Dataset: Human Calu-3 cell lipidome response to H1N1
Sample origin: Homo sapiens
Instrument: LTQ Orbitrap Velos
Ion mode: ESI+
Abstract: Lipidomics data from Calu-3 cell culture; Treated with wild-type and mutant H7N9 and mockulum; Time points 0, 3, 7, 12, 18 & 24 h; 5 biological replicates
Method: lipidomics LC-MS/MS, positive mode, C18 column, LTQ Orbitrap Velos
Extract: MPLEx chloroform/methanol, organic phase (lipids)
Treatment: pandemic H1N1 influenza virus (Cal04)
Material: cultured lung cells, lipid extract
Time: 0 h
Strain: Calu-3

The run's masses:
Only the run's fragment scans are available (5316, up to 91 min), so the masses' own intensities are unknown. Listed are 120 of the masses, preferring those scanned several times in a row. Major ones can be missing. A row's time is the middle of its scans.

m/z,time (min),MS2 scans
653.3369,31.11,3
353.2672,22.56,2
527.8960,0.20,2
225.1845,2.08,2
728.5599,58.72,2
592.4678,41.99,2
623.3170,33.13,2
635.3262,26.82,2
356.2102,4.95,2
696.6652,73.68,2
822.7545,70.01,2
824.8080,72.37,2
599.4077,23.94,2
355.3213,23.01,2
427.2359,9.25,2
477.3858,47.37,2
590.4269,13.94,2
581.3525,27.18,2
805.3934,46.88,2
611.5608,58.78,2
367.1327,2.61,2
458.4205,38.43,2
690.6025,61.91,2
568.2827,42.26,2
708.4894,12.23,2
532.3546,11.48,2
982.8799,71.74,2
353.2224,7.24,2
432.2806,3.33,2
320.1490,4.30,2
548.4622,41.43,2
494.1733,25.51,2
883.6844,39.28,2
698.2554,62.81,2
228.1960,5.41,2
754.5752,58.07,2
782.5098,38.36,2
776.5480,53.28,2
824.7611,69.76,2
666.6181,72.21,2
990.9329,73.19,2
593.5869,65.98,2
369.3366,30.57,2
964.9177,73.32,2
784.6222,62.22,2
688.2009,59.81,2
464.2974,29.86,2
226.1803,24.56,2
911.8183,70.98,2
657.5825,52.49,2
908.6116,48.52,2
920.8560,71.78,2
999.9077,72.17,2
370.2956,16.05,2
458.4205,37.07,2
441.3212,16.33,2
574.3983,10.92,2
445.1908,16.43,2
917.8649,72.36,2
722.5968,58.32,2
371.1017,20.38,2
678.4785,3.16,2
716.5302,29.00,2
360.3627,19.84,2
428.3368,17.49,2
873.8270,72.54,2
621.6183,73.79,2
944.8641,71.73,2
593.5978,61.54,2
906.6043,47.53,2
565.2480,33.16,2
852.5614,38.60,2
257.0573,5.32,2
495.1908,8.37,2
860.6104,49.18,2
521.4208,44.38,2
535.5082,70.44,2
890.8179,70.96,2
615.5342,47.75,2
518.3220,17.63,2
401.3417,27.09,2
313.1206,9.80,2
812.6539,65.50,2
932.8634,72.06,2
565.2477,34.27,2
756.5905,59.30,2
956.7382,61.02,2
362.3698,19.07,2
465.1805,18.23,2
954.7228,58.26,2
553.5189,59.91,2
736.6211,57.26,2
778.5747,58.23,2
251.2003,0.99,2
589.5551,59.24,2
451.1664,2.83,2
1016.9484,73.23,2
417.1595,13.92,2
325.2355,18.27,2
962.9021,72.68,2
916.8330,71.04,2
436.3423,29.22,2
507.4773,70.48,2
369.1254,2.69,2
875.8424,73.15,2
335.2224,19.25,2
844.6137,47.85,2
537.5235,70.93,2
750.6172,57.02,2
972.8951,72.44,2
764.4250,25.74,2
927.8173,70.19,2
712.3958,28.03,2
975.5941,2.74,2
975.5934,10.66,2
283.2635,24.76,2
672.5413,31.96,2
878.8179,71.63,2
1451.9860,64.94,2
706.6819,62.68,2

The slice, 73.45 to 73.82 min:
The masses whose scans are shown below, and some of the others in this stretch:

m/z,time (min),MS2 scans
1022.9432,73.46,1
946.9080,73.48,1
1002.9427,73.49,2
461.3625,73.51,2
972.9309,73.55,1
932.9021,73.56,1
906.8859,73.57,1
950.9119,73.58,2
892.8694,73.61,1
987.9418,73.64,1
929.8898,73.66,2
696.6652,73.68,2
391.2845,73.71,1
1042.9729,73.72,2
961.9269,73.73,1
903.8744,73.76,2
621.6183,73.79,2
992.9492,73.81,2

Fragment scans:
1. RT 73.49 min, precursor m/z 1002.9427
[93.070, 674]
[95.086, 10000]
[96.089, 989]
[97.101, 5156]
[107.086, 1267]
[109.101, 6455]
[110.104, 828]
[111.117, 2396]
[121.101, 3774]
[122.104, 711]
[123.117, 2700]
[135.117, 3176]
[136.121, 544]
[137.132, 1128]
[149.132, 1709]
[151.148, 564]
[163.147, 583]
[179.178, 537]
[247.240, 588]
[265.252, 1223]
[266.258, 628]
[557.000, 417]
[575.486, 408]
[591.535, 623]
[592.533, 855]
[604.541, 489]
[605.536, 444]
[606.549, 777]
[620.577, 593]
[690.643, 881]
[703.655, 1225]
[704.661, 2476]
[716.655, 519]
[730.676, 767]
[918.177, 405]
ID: C64H124NO6+; most likely C64H120O6 as [M+NH4]+. No structure assigned. Likely class: Glycerolipids.
Fragment ions:
- 716.655 C46H86NO4+
- 591.535 C38H71O4+
- 265.252 C18H33O+
- 163.147 C12H19+
- 151.148 C11H19+
- 149.132 C11H17+
- 137.132 C10H17+
- 135.117 C10H15+
- 123.117 C9H15+
- 121.101 C9H13+
- 111.117 C8H15+
- 109.101 C8H13+
- 107.086 C8H11+
- 97.101 C7H13+
- 95.086 C7H11+
- 93.070 C7H9+

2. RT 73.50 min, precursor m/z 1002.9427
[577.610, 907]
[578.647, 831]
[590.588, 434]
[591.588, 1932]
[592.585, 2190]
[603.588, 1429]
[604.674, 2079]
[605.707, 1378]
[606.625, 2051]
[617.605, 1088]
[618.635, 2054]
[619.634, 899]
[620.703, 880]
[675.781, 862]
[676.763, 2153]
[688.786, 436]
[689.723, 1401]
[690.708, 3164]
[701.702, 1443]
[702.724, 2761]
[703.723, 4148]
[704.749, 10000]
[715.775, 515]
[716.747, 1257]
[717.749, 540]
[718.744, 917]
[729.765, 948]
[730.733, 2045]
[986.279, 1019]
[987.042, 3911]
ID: Ion formula probably C64H124NO6+.

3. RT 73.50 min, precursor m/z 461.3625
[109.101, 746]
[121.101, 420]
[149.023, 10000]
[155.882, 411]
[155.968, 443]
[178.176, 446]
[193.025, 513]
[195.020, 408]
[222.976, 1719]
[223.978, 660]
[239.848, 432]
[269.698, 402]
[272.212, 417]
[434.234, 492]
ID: Low-mass fragments fit 109.101 C8H13+. Ranked ion formulas (unconfirmed): C29H49O4+, score 0.41.

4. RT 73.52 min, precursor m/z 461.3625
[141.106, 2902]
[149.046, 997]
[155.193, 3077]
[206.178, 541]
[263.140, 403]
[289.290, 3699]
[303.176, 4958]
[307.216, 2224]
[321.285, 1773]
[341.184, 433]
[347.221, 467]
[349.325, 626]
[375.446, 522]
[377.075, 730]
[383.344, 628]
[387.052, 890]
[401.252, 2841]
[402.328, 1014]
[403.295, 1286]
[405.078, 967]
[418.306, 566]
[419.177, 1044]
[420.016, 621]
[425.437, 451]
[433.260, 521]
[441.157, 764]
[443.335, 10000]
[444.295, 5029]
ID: Ion formula probably C29H49O4+. Much of the strong signal is not assigned to this ion.

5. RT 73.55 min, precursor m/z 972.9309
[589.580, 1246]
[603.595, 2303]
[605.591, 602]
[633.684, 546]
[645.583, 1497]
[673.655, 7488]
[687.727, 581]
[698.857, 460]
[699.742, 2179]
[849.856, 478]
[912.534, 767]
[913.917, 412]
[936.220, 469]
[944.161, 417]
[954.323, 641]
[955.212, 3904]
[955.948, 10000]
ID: Ion formula probably C63H122NO5+. This scan alone may not settle the call.

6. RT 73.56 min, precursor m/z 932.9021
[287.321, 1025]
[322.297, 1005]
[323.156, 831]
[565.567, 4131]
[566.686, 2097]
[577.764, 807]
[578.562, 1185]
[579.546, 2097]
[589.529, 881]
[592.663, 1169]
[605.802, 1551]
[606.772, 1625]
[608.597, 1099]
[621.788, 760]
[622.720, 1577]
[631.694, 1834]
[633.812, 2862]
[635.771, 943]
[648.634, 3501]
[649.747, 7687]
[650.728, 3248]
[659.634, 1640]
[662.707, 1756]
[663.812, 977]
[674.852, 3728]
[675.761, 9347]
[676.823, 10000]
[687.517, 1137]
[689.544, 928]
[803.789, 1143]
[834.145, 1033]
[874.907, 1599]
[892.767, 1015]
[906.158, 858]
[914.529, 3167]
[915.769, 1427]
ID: Ion formula probably C60H118NO5+.

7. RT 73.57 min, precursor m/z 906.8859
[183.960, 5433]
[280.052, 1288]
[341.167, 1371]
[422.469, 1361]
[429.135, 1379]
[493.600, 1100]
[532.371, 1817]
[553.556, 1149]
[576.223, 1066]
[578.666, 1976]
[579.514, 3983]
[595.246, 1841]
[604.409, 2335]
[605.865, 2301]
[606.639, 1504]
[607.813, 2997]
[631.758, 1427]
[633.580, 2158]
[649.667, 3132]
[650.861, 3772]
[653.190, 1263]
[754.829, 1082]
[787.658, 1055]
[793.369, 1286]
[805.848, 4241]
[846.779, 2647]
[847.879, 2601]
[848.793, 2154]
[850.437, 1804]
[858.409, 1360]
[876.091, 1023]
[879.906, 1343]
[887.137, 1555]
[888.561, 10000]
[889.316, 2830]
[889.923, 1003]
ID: Ion formula probably C58H116NO5+. This scan alone may not settle the call.

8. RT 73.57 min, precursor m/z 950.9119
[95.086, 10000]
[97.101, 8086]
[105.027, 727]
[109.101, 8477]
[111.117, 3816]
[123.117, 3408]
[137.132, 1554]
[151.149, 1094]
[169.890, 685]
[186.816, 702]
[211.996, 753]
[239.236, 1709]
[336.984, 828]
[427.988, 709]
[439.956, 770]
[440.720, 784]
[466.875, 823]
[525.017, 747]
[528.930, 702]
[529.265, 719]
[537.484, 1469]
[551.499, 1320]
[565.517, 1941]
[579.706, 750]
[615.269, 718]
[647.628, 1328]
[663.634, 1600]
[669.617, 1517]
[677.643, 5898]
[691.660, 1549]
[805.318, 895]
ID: Lipid: TG 57:0 (C60H116O6, [M+NH4]+).
Fragment ions:
- 691.660 C45H87O4+
- 677.643 C44H85O4+
- 565.517 C36H69O4+
- 239.236 C16H31O+
- 151.149 C11H19+
- 137.132 C10H17+
- 123.117 C9H15+
- 111.117 C8H15+
- 109.101 C8H13+
- 97.101 C7H13+
- 95.086 C7H11+

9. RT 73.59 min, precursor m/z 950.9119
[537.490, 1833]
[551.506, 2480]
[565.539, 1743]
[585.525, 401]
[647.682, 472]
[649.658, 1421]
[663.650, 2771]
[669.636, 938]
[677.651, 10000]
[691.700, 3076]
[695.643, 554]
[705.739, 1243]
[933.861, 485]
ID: Ion formula C60H120NO6+; adduct and structure open.

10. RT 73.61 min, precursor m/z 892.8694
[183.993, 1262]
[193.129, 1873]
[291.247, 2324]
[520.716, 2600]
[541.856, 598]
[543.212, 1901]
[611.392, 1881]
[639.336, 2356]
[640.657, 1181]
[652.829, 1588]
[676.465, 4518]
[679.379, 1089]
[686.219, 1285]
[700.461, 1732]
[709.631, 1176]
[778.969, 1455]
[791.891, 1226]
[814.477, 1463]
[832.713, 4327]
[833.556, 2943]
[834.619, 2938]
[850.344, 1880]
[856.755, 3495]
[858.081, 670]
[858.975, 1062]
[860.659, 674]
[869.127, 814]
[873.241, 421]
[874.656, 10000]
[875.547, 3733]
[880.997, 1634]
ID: Ion formula probably C57H114NO5+. This scan alone may not settle the call.

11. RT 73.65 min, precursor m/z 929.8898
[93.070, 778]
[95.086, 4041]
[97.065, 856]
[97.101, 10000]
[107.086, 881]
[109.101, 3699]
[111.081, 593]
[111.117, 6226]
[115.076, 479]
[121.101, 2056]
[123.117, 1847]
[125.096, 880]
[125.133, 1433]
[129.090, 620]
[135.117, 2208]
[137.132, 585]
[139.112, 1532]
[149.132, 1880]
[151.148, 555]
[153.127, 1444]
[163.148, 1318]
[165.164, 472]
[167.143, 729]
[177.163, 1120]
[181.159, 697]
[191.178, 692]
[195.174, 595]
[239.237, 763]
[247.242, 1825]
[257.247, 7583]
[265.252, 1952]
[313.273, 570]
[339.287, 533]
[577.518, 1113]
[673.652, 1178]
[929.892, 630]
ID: C61H117O5+; most likely C61H116O5 as [M+H]+. No structure assigned.
Fragment ions:
- 929.892 precursor
- 673.652 C45H85O3+
- 577.518 C37H69O4+
- 313.273 C19H37O3+
- 265.252 C18H33O+
- 257.247 C16H33O2+
- 247.242 C18H31+
- 239.237 C16H31O+
- 195.174 C13H23O+
- 191.178 C14H23+
- 181.159 C12H21O+
- 177.163 C13H21+
- 167.143 C11H19O+
- 165.164 C12H21+
- 163.148 C12H19+
- 153.127 C10H17O+
- 151.148 C11H19+
- 149.132 C11H17+
- 139.112 C9H15O+
- 137.132 C10H17+
- 135.117 C10H15+
- 129.090 C7H13O2+
- 125.133 C9H17+
- 125.096 C8H13O+
- 123.117 C9H15+
- 121.101 C9H13+
- 115.076 C6H11O2+
- 111.117 C8H15+
- 111.081 C7H11O+
- 109.101 C8H13+
- 107.086 C8H11+
- 97.101 C7H13+
- 97.065 C6H9O+
- 95.086 C7H11+
- 93.070 C7H9+

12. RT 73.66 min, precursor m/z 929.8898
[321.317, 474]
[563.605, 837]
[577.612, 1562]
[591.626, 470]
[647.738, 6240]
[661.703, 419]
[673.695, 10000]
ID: Ion formula probably C61H117O5+. This scan alone may not settle the call.

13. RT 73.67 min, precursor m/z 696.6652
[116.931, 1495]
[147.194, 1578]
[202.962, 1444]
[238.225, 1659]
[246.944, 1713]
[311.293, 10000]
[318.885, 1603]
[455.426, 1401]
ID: Ion formula probably C47H86NO2+.
Fragment ions:
- 455.426 C32H55O+
- 311.293 C20H39O2+
Candidates for C47H82O2 [M+NH4]+, with the chance of each:
- 17% CCCCCCCCCCCCCCCCCCC(=O)OC1CCC2(C)C(=CCC3C2CCC2(C)C(C(C)C=CC(C)C(C)C)CCC32)C1
- 6% Sitostanyl-18:2, CCCCCC=CCC=CCCCCCCCC(=O)OC1CCC2(C)C(CCC3C2CCC2(C)C(C(C)CCC(CC)C(C)C)CCC32)C1
- 4% CCCCCCCCCC=CCCCCCCCC(=O)OC1CCC2(C)C(=CCC3C2CCC2(C)C(C(C)CCC(C)C(C)C)CCC32)C1
- 73% none of these

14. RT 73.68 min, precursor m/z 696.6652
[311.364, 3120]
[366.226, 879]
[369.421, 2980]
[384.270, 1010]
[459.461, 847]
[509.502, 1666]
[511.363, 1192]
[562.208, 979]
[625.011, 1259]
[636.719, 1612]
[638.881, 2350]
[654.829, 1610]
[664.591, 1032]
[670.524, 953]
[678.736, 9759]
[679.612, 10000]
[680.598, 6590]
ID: Ion formula probably C47H86NO2+. This scan alone may not settle the call.

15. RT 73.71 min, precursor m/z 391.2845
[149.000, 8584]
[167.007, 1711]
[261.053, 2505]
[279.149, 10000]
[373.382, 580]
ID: Ion formula probably C24H39O4+. This scan alone may not settle the call. Much of the strong signal is not assigned to this ion.

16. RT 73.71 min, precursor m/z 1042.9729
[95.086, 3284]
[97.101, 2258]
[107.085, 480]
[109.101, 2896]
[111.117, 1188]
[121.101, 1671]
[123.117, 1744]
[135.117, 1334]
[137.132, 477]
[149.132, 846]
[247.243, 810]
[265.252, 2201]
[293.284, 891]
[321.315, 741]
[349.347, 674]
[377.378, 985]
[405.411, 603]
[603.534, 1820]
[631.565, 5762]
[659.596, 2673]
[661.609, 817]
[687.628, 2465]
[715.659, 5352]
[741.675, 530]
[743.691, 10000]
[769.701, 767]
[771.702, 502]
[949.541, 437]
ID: Ion formula probably C67H128NO6+.
Fragment ions:
- 743.691 C49H91O4+
- 741.675 C49H89O4+
- 715.659 C47H87O4+
- 687.628 C45H83O4+
- 659.596 C43H79O4+
- 631.565 C41H75O4+
- 603.534 C39H71O4+
- 377.378 C26H49O+
- 349.347 C24H45O+
- 321.315 C22H41O+
- 293.284 C20H37O+
- 265.252 C18H33O+
- 247.243 C18H31+
- 149.132 C11H17+
- 137.132 C10H17+
- 135.117 C10H15+
- 123.117 C9H15+
- 121.101 C9H13+
- 111.117 C8H15+
- 109.101 C8H13+
- 107.085 C8H11+
- 97.101 C7H13+
- 95.086 C7H11+

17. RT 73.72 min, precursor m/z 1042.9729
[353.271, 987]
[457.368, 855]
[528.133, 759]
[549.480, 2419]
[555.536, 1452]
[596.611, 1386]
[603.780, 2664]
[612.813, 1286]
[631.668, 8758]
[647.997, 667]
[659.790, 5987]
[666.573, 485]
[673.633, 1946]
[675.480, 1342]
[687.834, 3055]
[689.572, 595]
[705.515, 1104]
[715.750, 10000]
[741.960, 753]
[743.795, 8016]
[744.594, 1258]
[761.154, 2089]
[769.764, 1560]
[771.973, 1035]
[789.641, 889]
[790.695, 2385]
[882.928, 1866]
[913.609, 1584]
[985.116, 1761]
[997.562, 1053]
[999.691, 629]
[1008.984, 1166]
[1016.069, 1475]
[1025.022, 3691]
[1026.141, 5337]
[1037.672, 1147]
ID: Ion formula probably C67H128NO6+.

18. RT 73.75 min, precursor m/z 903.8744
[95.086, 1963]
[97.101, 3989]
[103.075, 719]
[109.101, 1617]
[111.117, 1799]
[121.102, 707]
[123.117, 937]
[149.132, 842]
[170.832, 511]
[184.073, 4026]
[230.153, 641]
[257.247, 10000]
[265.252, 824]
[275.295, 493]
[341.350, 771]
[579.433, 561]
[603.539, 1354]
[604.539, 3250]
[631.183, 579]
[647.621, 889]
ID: Low-mass fragments fit 123.117 C9H15+, 121.102 C9H13+, 111.117 C8H15+, 109.101 C8H13+, 97.101 C7H13+, 95.086 C7H11+.

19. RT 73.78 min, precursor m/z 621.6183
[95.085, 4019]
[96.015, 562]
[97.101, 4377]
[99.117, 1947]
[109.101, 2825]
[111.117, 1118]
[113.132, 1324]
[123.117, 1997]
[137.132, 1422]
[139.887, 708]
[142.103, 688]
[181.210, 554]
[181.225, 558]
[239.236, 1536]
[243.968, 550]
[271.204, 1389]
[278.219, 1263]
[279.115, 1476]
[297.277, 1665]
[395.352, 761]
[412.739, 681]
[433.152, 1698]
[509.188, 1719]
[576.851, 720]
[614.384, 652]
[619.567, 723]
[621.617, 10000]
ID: Ion formula probably C41H81O3+.
Fragment ions:
- 621.617 precursor
- 395.352 C25H47O3+
- 239.236 C16H31O+
- 137.132 C10H17+
- 123.117 C9H15+
- 113.132 C8H17+
- 111.117 C8H15+
- 109.101 C8H13+
- 99.117 C7H15+
- 97.101 C7H13+
- 95.085 C7H11+
Candidates for C41H80O3 [M+H]+, with the chance of each:
- 8% 27-hydroxyheptacosyl (Z)-tetradec-9-enoate, CCCCC=CCCCCCCCC(=O)OCCCCCCCCCCCCCCCCCCCCCCCCCCCO
- 7% 17-hydroxyheptadecyl tetracos-15-enoate, CCCCCCCCC=CCCCCCCCCCCCCCC(=O)OCCCCCCCCCCCCCCCCCO
- 6% 19-hydroxynonadecyl docos-13-enoate, CCCCCCCCC=CCCCCCCCCCCCC(=O)OCCCCCCCCCCCCCCCCCCCO
- 5% 18-oxohentetracontanoic acid, CCCCCCCCCCCCCCCCCCCCCCCC(=O)CCCCCCCCCCCCCCCCC(=O)O
- 3% [(Z,12R)-12-hydroxyoctadec-9-enyl] tricosanoate, CCCCCCCCCCCCCCCCCCCCCCC(=O)OCCCCCCCCC=CCC(O)CCCCCC
- 71% none of these

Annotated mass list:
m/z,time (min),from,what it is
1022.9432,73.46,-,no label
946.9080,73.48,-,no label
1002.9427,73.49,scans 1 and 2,probably C64H120O6 [M+NH4]+
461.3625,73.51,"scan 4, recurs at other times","tentatively C29H49O4+ (the spectrum may be mixed) (perhaps background, or a peak's tail)"
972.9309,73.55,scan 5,tentatively C63H122NO5+
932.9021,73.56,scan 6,tentatively C60H118NO5+
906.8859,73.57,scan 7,tentatively C58H116NO5+
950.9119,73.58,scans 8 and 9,"TG 57:0, C60H116O6 [M+NH4]+"
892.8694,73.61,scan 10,tentatively C57H114NO5+
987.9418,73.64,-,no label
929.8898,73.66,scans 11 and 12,probably C61H116O5 [M+H]+
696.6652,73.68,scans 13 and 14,tentatively C47H86NO2+
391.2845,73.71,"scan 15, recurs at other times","tentatively C24H39O4+ (the spectrum may be mixed) (perhaps background, or a peak's tail)"
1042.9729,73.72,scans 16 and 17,tentatively C67H128NO6+
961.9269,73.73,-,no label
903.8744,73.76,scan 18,no label
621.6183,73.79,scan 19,tentatively C41H81O3+
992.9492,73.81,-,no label